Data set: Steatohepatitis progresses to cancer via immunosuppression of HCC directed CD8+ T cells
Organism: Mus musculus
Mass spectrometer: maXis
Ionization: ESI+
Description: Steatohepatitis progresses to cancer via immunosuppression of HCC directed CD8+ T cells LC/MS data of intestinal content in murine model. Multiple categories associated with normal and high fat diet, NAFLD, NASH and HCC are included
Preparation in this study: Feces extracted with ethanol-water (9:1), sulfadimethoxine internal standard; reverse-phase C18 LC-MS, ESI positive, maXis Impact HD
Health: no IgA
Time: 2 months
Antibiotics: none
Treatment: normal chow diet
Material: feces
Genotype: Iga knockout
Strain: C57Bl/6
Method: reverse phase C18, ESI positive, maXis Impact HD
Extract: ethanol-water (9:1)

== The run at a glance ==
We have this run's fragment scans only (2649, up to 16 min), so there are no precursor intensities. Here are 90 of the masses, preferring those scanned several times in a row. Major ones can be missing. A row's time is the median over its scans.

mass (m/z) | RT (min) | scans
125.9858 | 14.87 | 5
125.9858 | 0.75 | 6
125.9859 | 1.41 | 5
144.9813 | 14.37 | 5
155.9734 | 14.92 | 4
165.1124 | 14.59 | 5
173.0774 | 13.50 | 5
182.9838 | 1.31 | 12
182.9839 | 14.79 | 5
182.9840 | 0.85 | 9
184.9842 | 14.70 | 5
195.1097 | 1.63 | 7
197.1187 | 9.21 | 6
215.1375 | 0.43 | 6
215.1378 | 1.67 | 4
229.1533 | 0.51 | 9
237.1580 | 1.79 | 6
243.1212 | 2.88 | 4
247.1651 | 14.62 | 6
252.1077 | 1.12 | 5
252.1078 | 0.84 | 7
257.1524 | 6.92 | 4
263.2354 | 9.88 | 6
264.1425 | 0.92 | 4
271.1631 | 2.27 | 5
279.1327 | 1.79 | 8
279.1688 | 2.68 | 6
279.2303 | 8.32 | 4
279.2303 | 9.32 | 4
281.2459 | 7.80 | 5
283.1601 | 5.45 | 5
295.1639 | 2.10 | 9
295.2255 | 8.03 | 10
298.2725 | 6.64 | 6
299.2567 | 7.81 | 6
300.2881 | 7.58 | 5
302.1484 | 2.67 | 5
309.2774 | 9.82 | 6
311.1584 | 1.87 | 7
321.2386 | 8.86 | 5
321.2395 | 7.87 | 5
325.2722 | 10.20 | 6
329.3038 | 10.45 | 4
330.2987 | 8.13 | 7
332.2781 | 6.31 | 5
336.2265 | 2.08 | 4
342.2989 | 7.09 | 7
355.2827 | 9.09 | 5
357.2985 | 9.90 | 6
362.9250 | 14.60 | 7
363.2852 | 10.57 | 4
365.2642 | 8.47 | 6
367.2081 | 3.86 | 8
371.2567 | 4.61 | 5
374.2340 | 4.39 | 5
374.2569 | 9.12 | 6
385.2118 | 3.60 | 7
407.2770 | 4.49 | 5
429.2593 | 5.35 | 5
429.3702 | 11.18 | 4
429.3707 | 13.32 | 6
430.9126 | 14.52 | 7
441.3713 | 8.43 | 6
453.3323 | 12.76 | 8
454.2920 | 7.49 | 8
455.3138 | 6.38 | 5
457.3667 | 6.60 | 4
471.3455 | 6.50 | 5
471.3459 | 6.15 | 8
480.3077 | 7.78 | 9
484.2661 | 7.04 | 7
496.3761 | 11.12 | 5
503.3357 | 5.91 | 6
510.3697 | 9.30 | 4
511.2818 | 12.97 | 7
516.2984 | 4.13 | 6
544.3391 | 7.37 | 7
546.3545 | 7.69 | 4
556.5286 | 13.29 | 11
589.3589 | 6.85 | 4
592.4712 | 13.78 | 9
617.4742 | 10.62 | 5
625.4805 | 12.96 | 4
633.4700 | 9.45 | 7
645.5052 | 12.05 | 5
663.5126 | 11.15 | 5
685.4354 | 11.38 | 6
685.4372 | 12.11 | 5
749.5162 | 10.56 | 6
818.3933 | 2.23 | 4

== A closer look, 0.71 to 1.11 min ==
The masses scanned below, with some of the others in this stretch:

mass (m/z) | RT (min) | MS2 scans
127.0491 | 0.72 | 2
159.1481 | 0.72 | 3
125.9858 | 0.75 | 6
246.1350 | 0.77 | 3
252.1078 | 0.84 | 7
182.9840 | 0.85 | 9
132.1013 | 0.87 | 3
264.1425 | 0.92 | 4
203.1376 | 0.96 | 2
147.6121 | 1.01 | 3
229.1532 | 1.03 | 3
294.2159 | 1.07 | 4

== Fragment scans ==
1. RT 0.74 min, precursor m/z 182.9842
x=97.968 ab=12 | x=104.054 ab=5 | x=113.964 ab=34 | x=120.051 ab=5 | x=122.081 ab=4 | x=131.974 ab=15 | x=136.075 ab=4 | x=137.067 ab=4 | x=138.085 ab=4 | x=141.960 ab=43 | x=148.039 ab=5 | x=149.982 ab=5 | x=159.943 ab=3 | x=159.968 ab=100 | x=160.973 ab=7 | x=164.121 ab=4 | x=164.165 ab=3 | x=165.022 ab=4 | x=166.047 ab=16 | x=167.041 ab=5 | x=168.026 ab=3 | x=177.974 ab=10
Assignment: Likely inorganic or metal-containing ion.

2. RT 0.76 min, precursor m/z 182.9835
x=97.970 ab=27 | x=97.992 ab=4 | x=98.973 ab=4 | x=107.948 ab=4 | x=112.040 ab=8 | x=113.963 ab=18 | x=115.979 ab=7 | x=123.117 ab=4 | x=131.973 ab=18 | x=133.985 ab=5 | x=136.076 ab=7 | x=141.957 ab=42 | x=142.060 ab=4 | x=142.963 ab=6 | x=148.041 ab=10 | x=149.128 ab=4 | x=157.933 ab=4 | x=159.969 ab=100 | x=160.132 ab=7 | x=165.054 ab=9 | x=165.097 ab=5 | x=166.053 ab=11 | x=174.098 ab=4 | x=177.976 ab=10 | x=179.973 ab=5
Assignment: Likely inorganic or metal-containing ion.

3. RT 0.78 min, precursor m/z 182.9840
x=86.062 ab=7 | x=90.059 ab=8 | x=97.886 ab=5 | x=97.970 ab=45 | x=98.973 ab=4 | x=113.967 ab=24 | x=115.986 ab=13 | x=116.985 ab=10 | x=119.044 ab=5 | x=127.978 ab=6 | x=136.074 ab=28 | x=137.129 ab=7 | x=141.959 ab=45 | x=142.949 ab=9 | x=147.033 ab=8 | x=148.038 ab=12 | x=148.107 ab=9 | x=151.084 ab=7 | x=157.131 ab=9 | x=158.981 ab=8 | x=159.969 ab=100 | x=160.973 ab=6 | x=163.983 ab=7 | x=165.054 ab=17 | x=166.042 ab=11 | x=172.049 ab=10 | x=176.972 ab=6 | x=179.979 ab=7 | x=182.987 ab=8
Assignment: Likely inorganic or metal-containing ion. A better scan would help confirm this.

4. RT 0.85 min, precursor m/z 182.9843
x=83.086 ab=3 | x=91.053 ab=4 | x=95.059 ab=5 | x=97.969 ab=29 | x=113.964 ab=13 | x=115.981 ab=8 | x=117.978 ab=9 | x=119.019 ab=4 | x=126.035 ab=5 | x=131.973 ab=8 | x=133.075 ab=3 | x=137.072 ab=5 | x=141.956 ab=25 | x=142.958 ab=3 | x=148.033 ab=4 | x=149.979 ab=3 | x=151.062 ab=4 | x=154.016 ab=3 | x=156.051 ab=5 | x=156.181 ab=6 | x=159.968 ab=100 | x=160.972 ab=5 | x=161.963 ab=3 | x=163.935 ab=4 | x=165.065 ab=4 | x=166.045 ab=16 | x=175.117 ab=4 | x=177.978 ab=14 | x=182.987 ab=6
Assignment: Likely inorganic or metal-containing ion.

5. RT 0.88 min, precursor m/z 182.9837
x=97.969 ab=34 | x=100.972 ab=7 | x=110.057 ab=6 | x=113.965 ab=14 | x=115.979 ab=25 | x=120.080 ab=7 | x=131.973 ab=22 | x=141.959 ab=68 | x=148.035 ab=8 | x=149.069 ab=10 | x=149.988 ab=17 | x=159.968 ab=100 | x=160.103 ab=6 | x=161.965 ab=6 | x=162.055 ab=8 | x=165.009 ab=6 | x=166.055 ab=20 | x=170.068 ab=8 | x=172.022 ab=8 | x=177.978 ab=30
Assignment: Likely inorganic or metal-containing ion.

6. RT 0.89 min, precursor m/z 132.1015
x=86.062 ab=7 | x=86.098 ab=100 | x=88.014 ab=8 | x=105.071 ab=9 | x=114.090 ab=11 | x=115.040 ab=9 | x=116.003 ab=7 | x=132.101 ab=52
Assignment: Likely formula C6H13NO2 ([M+H]+, ion C6H14NO2+).

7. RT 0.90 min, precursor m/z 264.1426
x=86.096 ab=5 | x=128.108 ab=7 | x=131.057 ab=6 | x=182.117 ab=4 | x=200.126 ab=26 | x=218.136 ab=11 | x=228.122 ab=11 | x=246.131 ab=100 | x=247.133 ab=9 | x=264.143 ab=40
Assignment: Likely formula C11H21NO6 ([M+H]+, ion C11H22NO6+).
Structure candidates for C11H21NO6 [M+H]+, most likely first: CC(C)CC(NCC(=O)C(O)C(O)CO)C(=O)O: 19%; CC(C)CC(NCC1(O)OCC(O)C1O)C(=O)O (in silico): 11%; CCC(C)C(NCC(=O)C(O)C(O)CO)C(=O)O: 4%; something else: 66%
Peak assignments: m/z 86.096 C5H12N+; m/z 200.126 C10H18NO3+ (loss of CH2O2 + H2O); m/z 218.136 C10H20NO4+ (loss of CH2O2); m/z 228.122 C11H18NO4+ (loss of 2 H2O); m/z 246.131 C11H20NO5+ (loss of H2O); m/z 264.143 C11H22NO6+ (precursor)

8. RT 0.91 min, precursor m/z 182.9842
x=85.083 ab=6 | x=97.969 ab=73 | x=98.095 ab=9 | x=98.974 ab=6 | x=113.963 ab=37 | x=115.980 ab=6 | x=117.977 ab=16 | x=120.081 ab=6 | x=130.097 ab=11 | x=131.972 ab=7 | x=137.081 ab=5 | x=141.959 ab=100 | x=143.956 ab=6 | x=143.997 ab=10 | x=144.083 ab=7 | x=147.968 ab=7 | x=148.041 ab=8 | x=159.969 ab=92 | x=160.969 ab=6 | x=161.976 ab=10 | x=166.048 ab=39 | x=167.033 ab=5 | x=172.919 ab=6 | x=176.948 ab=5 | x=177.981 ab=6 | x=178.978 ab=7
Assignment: Likely inorganic or metal-containing ion.

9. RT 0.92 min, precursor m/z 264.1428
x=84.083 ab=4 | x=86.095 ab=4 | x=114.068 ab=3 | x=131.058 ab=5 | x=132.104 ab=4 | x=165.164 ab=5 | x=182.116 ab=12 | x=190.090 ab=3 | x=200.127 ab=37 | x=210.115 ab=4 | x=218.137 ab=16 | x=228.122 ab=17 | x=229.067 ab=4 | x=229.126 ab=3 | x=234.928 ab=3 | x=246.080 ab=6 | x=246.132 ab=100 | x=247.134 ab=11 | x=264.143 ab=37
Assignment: Likely formula C11H21NO6 ([M+H]+, ion C11H22NO6+). Likely class: Carboxylic acids and derivatives.
Structure candidates for C11H21NO6 [M+H]+, most likely first: CC(C)CC(NCC(=O)C(O)C(O)CO)C(=O)O: 19%; CC(C)CC(NCC1(O)OCC(O)C1O)C(=O)O (in silico): 11%; CCC(C)C(NCC(=O)C(O)C(O)CO)C(=O)O: 4%; something else: 66%
Peak assignments: m/z 86.095 C5H12N+; m/z 182.116 C10H16NO2+; m/z 200.127 C10H18NO3+ (loss of CH2O2 + H2O); m/z 218.137 C10H20NO4+ (loss of CH2O2); m/z 228.122 C11H18NO4+ (loss of 2 H2O); m/z 246.132 C11H20NO5+ (loss of H2O); m/z 264.143 C11H22NO6+ (precursor)

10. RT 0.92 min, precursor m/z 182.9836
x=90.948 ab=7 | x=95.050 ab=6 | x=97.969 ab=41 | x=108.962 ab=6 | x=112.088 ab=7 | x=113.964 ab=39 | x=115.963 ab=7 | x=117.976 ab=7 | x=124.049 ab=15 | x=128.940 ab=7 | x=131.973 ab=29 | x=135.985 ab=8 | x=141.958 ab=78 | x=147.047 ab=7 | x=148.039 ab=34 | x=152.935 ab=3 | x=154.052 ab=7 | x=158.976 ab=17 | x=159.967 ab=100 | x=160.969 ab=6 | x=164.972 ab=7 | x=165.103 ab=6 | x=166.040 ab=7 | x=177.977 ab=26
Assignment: Likely inorganic or metal-containing ion.

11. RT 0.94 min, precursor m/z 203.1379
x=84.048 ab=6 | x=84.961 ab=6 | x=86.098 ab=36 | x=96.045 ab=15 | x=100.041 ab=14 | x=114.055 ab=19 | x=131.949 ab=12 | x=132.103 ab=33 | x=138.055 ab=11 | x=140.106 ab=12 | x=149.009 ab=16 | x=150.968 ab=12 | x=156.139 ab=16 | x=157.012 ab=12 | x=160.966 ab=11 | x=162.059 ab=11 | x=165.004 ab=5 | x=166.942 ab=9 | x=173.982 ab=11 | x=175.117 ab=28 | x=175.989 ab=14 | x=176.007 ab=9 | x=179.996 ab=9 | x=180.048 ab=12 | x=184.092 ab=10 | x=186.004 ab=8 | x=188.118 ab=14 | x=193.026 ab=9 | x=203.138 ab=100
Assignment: Composition C9H19N2O3+; not identified further. A better scan would help confirm this.

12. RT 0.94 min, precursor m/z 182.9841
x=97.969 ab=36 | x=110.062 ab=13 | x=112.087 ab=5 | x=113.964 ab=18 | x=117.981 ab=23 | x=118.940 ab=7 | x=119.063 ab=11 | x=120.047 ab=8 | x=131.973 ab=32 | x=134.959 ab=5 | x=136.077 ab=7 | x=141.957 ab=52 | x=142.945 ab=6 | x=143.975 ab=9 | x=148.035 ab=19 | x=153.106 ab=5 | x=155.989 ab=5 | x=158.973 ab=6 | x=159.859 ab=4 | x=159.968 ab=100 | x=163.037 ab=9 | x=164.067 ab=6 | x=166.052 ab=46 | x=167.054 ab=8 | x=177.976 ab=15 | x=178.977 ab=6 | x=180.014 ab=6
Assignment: Likely inorganic or metal-containing ion.

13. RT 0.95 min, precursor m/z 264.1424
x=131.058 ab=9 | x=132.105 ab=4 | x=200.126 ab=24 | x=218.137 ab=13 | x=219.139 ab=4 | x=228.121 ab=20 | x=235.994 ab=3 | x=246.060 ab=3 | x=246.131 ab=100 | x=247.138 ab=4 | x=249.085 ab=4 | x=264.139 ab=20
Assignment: Likely formula C11H21NO6 ([M+H]+, ion C11H22NO6+). Likely class: Carboxylic acids and derivatives.
Structure candidates for C11H21NO6 [M+H]+, most likely first: CC(C)CC(NCC(=O)C(O)C(O)CO)C(=O)O: 19%; CC(C)CC(NCC1(O)OCC(O)C1O)C(=O)O (in silico): 11%; CCC(C)C(NCC(=O)C(O)C(O)CO)C(=O)O: 4%; something else: 66%
Peak assignments: m/z 200.126 C10H18NO3+ (loss of CH2O2 + H2O); m/z 218.137 C10H20NO4+ (loss of CH2O2); m/z 228.121 C11H18NO4+ (loss of 2 H2O); m/z 246.131 C11H20NO5+ (loss of H2O)

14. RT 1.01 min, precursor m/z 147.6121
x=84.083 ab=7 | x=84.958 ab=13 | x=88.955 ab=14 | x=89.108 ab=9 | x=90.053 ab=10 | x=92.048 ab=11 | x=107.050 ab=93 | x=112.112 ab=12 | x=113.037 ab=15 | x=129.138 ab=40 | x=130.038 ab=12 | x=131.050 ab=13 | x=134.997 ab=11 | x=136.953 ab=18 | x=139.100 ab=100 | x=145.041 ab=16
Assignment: No annotation.

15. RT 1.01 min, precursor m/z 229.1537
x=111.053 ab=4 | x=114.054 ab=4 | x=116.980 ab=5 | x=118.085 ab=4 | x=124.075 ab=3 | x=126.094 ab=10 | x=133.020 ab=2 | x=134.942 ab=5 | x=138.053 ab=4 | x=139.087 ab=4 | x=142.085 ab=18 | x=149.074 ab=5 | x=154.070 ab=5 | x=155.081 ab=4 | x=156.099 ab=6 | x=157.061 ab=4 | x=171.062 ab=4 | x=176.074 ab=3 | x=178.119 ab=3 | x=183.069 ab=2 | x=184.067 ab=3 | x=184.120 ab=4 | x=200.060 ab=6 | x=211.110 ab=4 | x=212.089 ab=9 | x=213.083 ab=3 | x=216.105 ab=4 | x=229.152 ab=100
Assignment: Tentative composition C11H21N2O3+. A better scan would help confirm this.

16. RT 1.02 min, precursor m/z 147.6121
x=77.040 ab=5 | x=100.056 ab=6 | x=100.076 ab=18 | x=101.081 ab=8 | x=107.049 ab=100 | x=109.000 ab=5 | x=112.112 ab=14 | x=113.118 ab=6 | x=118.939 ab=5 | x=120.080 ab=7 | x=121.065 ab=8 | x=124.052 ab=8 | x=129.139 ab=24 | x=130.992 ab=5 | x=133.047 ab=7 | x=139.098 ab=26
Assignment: Unassigned.

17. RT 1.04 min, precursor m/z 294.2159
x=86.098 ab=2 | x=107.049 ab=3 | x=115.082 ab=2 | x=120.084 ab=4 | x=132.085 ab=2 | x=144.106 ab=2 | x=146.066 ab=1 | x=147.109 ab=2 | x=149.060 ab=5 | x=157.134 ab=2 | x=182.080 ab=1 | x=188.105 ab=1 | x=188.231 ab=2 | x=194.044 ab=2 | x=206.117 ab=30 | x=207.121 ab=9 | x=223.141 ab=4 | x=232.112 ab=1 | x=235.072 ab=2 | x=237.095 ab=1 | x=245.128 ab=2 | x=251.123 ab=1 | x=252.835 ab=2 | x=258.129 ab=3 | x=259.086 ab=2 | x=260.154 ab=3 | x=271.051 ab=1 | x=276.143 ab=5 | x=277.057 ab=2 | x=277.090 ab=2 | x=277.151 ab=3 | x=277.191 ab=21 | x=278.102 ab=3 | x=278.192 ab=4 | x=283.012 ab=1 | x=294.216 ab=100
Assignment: Likely formula C16H27N3O2 ([M+H]+, ion C16H28N3O2+).
Peak assignments: m/z 107.049 C7H7O+; m/z 149.060 C9H9O2+; m/z 157.134 C8H17N2O+; m/z 206.117 C12H16NO2+ (loss of C4H12N2); m/z 223.141 C12H19N2O2+ (loss of C4H9N); m/z 277.191 C16H25N2O2+ (loss of NH3); m/z 294.216 C16H28N3O2+ (precursor)

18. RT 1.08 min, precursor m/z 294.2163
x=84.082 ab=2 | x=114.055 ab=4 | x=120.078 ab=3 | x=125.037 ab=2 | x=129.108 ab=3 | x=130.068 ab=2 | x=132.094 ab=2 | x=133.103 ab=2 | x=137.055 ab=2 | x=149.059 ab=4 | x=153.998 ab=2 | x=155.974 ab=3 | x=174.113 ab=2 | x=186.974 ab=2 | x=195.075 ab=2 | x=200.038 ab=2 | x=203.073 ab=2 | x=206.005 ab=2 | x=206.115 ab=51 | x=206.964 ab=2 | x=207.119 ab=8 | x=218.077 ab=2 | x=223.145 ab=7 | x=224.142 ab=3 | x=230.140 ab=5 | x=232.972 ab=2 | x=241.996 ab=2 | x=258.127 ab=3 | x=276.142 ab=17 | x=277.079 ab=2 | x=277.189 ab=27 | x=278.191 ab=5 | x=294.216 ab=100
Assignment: Likely formula C16H27N3O2 ([M+H]+, ion C16H28N3O2+).
Peak assignments: m/z 114.055 C5H8NO2+; m/z 120.078 C3H10N3O2+; m/z 149.059 C9H9O2+; m/z 206.115 C12H16NO2+ (loss of C4H12N2); m/z 223.145 C12H19N2O2+ (loss of C4H9N); m/z 277.189 C16H25N2O2+ (loss of NH3); m/z 294.216 C16H28N3O2+ (precursor)

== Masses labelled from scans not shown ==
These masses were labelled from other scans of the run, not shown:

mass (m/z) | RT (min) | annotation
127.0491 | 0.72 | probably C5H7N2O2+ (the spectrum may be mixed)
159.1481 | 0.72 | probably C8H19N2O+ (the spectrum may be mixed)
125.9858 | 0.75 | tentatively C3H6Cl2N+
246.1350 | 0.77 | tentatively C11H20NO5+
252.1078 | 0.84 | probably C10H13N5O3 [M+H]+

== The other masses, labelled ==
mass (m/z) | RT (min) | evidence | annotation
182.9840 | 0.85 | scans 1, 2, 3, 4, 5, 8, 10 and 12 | probably an inorganic or metal-containing ion
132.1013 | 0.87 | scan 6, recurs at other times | probably C6H13NO2 [M+H]+ (perhaps background, or a peak's tail)
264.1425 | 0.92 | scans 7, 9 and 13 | probably C11H21NO6 [M+H]+
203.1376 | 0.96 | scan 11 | probably C9H19N2O3+
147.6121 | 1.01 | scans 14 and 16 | unassigned
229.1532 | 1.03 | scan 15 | tentatively C11H21N2O3+
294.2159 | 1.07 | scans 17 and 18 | probably C16H27N3O2 [M+H]+